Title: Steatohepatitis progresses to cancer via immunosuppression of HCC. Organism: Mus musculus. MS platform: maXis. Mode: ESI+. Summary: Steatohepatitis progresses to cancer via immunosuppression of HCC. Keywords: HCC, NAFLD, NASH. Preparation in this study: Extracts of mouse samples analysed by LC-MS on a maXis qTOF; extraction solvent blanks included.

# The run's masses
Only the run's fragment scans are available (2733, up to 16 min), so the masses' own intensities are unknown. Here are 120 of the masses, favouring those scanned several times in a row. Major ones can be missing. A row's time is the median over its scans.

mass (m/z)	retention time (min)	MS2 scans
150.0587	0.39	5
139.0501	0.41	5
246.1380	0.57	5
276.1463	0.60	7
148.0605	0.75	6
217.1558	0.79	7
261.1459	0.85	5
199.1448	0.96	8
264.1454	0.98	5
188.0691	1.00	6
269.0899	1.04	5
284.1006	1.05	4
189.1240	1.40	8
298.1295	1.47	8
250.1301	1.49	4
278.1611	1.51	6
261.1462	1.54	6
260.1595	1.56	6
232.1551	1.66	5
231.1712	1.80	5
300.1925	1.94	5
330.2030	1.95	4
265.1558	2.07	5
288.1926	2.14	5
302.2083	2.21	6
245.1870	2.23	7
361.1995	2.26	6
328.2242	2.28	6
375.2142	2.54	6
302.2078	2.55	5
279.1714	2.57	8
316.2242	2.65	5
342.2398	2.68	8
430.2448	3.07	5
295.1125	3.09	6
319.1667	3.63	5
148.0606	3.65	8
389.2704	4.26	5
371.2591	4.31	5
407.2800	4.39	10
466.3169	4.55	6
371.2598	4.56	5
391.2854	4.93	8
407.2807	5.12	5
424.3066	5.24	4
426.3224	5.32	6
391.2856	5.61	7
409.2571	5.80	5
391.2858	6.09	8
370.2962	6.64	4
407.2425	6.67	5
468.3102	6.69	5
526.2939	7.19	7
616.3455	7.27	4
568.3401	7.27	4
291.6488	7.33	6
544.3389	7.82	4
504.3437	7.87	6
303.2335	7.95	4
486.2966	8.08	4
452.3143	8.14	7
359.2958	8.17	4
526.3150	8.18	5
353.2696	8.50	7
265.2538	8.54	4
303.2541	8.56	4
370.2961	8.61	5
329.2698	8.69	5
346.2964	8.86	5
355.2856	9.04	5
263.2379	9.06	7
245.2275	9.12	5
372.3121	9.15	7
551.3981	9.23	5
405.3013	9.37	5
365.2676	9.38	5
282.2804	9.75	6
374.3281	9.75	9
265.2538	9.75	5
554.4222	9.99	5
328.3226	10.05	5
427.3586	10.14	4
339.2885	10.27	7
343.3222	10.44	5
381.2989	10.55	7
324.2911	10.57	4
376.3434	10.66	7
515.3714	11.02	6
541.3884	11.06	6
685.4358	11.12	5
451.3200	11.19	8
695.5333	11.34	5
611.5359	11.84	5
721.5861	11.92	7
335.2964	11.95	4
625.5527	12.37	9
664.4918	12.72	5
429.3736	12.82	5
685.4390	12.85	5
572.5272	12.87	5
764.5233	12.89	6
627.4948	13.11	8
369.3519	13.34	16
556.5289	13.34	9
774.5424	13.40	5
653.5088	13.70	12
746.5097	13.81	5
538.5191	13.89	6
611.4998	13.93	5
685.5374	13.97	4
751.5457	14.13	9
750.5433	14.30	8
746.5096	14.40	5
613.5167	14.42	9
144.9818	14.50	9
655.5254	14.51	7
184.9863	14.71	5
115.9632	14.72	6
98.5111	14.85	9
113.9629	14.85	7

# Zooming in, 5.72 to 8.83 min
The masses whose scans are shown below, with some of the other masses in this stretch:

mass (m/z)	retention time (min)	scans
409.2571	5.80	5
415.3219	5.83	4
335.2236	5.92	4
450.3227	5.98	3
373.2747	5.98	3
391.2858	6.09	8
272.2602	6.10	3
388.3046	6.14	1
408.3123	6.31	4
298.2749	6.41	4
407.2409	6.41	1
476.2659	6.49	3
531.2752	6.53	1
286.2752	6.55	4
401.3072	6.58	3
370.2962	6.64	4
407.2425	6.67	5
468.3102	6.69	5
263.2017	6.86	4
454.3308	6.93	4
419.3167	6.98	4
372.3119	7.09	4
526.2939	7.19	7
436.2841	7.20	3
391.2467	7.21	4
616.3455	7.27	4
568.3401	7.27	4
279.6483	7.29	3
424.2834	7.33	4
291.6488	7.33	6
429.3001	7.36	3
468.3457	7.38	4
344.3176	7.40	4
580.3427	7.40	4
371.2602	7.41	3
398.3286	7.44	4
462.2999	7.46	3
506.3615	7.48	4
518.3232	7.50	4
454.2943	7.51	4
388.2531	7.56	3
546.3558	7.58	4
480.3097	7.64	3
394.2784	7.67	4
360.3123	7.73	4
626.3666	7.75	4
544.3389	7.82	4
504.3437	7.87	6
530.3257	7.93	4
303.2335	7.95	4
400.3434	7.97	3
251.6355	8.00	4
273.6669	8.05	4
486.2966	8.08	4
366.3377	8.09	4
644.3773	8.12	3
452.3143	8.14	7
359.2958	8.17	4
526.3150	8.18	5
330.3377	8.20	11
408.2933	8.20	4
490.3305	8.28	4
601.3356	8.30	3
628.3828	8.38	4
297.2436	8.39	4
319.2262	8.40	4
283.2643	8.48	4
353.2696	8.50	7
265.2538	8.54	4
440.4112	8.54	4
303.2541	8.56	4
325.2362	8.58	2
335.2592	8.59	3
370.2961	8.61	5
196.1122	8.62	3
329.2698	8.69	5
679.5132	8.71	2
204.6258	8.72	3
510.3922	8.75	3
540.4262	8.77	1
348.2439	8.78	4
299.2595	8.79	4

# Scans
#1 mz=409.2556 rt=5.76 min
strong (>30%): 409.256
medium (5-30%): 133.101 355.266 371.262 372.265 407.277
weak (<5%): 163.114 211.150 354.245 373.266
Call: Fragments with one fitting formula: 133.101 C10H13+.

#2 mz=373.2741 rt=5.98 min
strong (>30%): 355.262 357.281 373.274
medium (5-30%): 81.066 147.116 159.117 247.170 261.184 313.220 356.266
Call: The ion is C24H37O3+. Class: Steroids and steroid derivatives.
Annotated peaks: m/z 373.274 C24H37O3+ (precursor); m/z 355.262 C24H35O2+ loss of H2O; m/z 261.184 C17H25O2+; m/z 247.170 C16H23O2+; m/z 159.117 C12H15+; m/z 147.116 C11H15+

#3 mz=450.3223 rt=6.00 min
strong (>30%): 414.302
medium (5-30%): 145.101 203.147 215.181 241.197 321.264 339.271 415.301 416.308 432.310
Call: [M+H]+ of C26H43NO5: Glycoursodeoxycholic acid, CC(CCC(=O)NCC(=O)O)C1CCC2C3C(O)CC4CC(O)CCC4(C)C3CCC12C, or an isomer much like it. Class: Steroids and steroid derivatives.
Annotated peaks: m/z 432.310 C26H42NO4+ loss of H2O; m/z 414.302 C26H40NO3+ loss of 2 H2O; m/z 321.264 C17H37O5+; m/z 241.197 C18H25+; m/z 145.101 C11H13+

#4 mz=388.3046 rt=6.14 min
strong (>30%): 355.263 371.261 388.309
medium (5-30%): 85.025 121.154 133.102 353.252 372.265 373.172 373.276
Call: Fragments with one fitting formula: 133.102 C10H13+.

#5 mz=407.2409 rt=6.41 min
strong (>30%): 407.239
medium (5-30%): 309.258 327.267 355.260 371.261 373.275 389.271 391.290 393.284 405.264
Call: Neutral losses: HCl to 371.261.

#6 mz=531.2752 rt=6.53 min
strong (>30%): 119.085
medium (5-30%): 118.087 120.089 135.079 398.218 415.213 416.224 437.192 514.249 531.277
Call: Fragments with one fitting formula: 119.085 C9H11+, 118.087 C5H12NO2+.

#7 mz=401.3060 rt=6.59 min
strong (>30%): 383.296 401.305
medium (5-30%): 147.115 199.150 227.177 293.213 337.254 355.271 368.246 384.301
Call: The ion is C26H41O3+. Class: Steroids and steroid derivatives.
Annotated peaks: m/z 401.305 C26H41O3+ (precursor); m/z 383.296 C26H39O2+ loss of H2O; m/z 337.254 C24H33O+; m/z 293.213 C18H29O3+

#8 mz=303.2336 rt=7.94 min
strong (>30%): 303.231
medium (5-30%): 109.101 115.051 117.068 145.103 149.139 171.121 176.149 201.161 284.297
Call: Ion formula probably C20H31O2+.

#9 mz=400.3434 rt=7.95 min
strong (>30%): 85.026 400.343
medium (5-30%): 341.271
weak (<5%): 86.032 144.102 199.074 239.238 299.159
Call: The ion is C23H46NO4+. This scan alone may not settle the call.

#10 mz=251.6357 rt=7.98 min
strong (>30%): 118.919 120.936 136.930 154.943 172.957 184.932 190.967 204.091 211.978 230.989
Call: Likely inorganic or metal-containing ion.

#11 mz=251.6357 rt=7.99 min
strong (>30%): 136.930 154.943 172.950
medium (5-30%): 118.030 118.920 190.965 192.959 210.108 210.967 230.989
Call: Likely inorganic or metal-containing ion.

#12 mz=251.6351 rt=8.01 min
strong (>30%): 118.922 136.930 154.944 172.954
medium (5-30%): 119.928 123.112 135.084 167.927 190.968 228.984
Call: Likely inorganic or metal-containing ion.

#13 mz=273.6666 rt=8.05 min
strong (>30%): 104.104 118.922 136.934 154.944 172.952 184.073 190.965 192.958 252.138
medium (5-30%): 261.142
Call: Likely inorganic or metal-containing ion.

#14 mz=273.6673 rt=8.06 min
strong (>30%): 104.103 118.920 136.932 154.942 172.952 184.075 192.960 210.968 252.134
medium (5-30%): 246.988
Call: Likely inorganic or metal-containing ion.

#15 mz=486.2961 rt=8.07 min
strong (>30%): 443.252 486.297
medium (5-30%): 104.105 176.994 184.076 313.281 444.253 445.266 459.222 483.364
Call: The ion is C23H46NNaO6P+. This scan alone may not settle the call.

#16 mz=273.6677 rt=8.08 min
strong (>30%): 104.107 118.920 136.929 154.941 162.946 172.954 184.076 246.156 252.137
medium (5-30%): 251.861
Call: Likely inorganic or metal-containing ion.

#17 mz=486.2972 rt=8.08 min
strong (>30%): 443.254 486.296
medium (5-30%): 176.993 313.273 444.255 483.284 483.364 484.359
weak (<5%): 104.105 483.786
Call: A weak lead: LPE O-18:2, C23H46NO6P, [M+Na]+.
Annotated peaks: m/z 486.296 C23H46NNaO6P+ (precursor); m/z 443.254 C21H41NaO6P+ loss of C2H5N; m/z 313.273 C19H37O3+; m/z 176.993 C3H7NaO5P+

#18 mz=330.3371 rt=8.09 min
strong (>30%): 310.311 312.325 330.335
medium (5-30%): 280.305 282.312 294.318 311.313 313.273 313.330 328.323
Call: Ion formula probably C20H44NO2+.

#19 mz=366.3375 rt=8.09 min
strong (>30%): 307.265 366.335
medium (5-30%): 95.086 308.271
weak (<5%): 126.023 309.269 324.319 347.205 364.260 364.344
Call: Ion formula probably C23H44NO2+.
Annotated peaks: m/z 366.335 C23H44NO2+ (precursor); m/z 307.265 C20H35O2+ loss of C3H9N; m/z 95.086 C7H11+

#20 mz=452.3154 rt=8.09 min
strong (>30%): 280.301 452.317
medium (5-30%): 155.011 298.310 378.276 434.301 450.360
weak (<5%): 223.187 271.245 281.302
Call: Ion formula probably C22H47NO6P+.
Annotated peaks: m/z 452.317 C22H47NO6P+ (precursor); m/z 434.301 C22H45NO5P+ loss of H2O; m/z 378.276 C19H41NO4P+ loss of C3H6O2; m/z 298.310 C19H40NO+; m/z 280.301 C19H38N+; m/z 155.011 C3H8O5P+

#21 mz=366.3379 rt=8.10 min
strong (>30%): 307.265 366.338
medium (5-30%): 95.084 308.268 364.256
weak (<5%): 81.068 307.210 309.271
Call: Ion formula probably C23H44NO2+.
Annotated peaks: m/z 366.338 C23H44NO2+ (precursor); m/z 307.265 C20H35O2+ loss of C3H9N

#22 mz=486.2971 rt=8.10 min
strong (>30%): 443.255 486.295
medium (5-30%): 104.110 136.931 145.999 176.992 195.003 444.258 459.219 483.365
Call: A weak lead: LPE O-18:2, C23H46NO6P, [M+Na]+.
Annotated peaks: m/z 486.295 C23H46NNaO6P+ (precursor); m/z 443.255 C21H41NaO6P+ loss of C2H5N; m/z 195.003 C3H9NaO6P+; m/z 176.992 C3H7NaO5P+; m/z 145.999 C4H5NO3P+

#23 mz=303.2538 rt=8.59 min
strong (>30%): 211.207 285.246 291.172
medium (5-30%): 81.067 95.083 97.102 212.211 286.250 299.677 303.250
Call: The ion is C17H35O4+. This scan alone may not settle the call.

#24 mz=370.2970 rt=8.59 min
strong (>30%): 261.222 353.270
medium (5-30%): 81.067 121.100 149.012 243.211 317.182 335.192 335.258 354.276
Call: Ion formula probably C21H40NO4+. This scan alone may not settle the call.

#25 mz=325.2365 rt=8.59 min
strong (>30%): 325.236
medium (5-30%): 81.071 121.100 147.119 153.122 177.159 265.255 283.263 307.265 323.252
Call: No annotation.

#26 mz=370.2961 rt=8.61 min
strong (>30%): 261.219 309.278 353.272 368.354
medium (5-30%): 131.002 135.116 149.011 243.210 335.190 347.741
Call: Ion C21H40NO4+, likely [M+NH4]+ of C21H36O4; structure open.

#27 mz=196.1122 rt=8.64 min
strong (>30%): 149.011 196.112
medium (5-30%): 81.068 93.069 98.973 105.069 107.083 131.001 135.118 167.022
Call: Unknown.

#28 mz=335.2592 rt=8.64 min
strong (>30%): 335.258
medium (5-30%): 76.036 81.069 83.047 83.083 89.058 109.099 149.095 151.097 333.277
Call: The ion is C21H35O3+.

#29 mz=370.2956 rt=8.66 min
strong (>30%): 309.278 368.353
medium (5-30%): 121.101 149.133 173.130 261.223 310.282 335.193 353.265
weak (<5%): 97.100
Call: Ion formula probably C21H40NO4+. This scan alone may not settle the call.

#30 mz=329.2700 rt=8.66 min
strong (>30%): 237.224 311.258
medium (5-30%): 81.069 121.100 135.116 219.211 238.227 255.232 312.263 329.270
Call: The ion is C19H37O4+. This scan alone may not settle the call.

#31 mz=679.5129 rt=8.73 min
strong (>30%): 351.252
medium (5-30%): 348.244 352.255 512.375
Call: Likely the lipid MG 16:1 (C19H36O4, [2M+Na]+). Another ion of the same compound would help confirm this.

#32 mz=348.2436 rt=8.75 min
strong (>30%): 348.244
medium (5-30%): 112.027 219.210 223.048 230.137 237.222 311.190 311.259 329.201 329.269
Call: Unassigned.

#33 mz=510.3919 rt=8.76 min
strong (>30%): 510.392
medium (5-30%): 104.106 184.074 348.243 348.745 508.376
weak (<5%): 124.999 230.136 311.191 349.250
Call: The ion is C26H57NO6P+.

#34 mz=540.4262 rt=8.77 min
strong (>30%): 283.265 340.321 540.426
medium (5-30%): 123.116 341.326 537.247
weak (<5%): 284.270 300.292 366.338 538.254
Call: Ion C31H58NO6+, likely [M+H]+ of C31H57NO6; structure open.
Annotated peaks: m/z 540.426 C31H58NO6+ (precursor); m/z 366.338 C23H44NO2+; m/z 340.321 C21H42NO2+; m/z 300.292 C18H38NO2+; m/z 283.265 C18H35O2+; m/z 123.116 C9H15+
Possible structures for C31H57NO6 [M+H]+ (probability): CCCCCCCCCCCCCCCC(=O)OCCN1C(C)(C)CC(OC(=O)CCC(=O)O)CC1(C)C (in silico) (0.23); none of these (0.77)

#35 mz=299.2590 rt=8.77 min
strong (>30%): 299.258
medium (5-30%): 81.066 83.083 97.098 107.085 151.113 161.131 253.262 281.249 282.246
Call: The ion is C18H35O3+.

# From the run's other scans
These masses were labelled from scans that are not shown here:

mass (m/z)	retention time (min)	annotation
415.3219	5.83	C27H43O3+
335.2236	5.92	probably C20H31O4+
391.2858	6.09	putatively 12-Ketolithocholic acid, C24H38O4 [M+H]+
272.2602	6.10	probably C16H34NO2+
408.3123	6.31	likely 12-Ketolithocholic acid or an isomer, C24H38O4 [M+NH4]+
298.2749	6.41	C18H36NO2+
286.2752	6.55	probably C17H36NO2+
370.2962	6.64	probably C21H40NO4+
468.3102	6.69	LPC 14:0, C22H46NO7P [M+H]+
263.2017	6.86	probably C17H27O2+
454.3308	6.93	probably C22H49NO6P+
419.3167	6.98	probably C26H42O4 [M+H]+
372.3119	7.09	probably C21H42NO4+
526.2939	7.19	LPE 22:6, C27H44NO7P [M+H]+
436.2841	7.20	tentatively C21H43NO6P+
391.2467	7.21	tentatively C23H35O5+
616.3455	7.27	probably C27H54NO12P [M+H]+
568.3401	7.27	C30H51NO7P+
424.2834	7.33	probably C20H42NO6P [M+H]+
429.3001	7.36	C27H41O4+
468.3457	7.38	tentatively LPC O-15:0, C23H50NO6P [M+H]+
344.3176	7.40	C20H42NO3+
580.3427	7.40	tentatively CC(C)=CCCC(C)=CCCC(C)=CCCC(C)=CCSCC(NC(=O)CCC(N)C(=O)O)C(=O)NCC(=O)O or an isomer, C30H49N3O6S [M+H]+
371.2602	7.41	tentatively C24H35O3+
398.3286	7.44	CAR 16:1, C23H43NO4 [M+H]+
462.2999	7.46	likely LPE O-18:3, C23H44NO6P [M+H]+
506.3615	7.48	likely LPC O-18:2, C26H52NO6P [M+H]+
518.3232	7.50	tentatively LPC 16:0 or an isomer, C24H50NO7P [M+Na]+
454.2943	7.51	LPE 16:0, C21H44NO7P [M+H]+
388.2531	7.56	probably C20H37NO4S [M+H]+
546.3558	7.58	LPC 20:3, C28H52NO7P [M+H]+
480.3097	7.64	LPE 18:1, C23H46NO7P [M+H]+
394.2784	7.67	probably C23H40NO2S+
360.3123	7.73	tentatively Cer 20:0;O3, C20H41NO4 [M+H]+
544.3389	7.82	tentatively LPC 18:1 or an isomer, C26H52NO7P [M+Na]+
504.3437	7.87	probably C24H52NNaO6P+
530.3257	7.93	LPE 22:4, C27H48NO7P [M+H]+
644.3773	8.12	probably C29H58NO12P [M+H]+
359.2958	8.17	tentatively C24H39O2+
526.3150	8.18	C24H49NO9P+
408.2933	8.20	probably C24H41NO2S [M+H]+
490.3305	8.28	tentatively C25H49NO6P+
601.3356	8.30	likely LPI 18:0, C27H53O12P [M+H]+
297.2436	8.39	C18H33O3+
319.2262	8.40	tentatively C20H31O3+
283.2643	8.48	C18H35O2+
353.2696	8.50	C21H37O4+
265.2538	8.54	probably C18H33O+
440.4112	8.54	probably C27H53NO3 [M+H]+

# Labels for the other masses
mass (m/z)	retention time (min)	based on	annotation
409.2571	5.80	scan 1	unlabelled
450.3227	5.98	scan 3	Glycoursodeoxycholic acid or an isomer, C26H43NO5 [M+H]+
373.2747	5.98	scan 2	C24H37O3+
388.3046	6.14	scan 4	unlabelled
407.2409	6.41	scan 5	unlabelled
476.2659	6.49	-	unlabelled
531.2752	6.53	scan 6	unlabelled
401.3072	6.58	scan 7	C26H41O3+
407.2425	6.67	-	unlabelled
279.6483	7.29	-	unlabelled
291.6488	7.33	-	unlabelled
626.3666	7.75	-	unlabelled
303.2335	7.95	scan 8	tentatively C20H31O2+
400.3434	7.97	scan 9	probably C23H46NO4+
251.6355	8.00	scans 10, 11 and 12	probably an inorganic or metal-containing ion
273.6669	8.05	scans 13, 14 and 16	probably an inorganic or metal-containing ion
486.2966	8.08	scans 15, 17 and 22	tentatively LPE O-18:2, C23H46NO6P [M+Na]+
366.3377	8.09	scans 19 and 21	tentatively C23H44NO2+
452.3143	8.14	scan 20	tentatively C22H47NO6P+
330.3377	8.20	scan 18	tentatively C20H44NO2+
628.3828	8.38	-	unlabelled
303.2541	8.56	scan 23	probably C17H35O4+
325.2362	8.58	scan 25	unlabelled
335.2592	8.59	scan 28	probably C21H35O3+
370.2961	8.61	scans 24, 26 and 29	probably C21H36O4 [M+NH4]+
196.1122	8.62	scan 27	unlabelled
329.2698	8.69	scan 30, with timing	probably [M+H]+ of the molecule that gives 679.5132 (likely MG 16:1)
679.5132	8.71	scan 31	likely MG 16:1, C19H36O4 [2M+Na]+
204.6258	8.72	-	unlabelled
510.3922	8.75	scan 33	probably C26H57NO6P+
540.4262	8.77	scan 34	probably C31H57NO6 [M+H]+
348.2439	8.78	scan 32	unlabelled
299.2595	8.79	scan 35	probably C18H35O3+

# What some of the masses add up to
- At 8.71 min, 2 masses probably come from one molecule, likely MG 16:1 (C19H36O4): 679.5132 [2M+Na]+ and 329.2698 [M+H]+.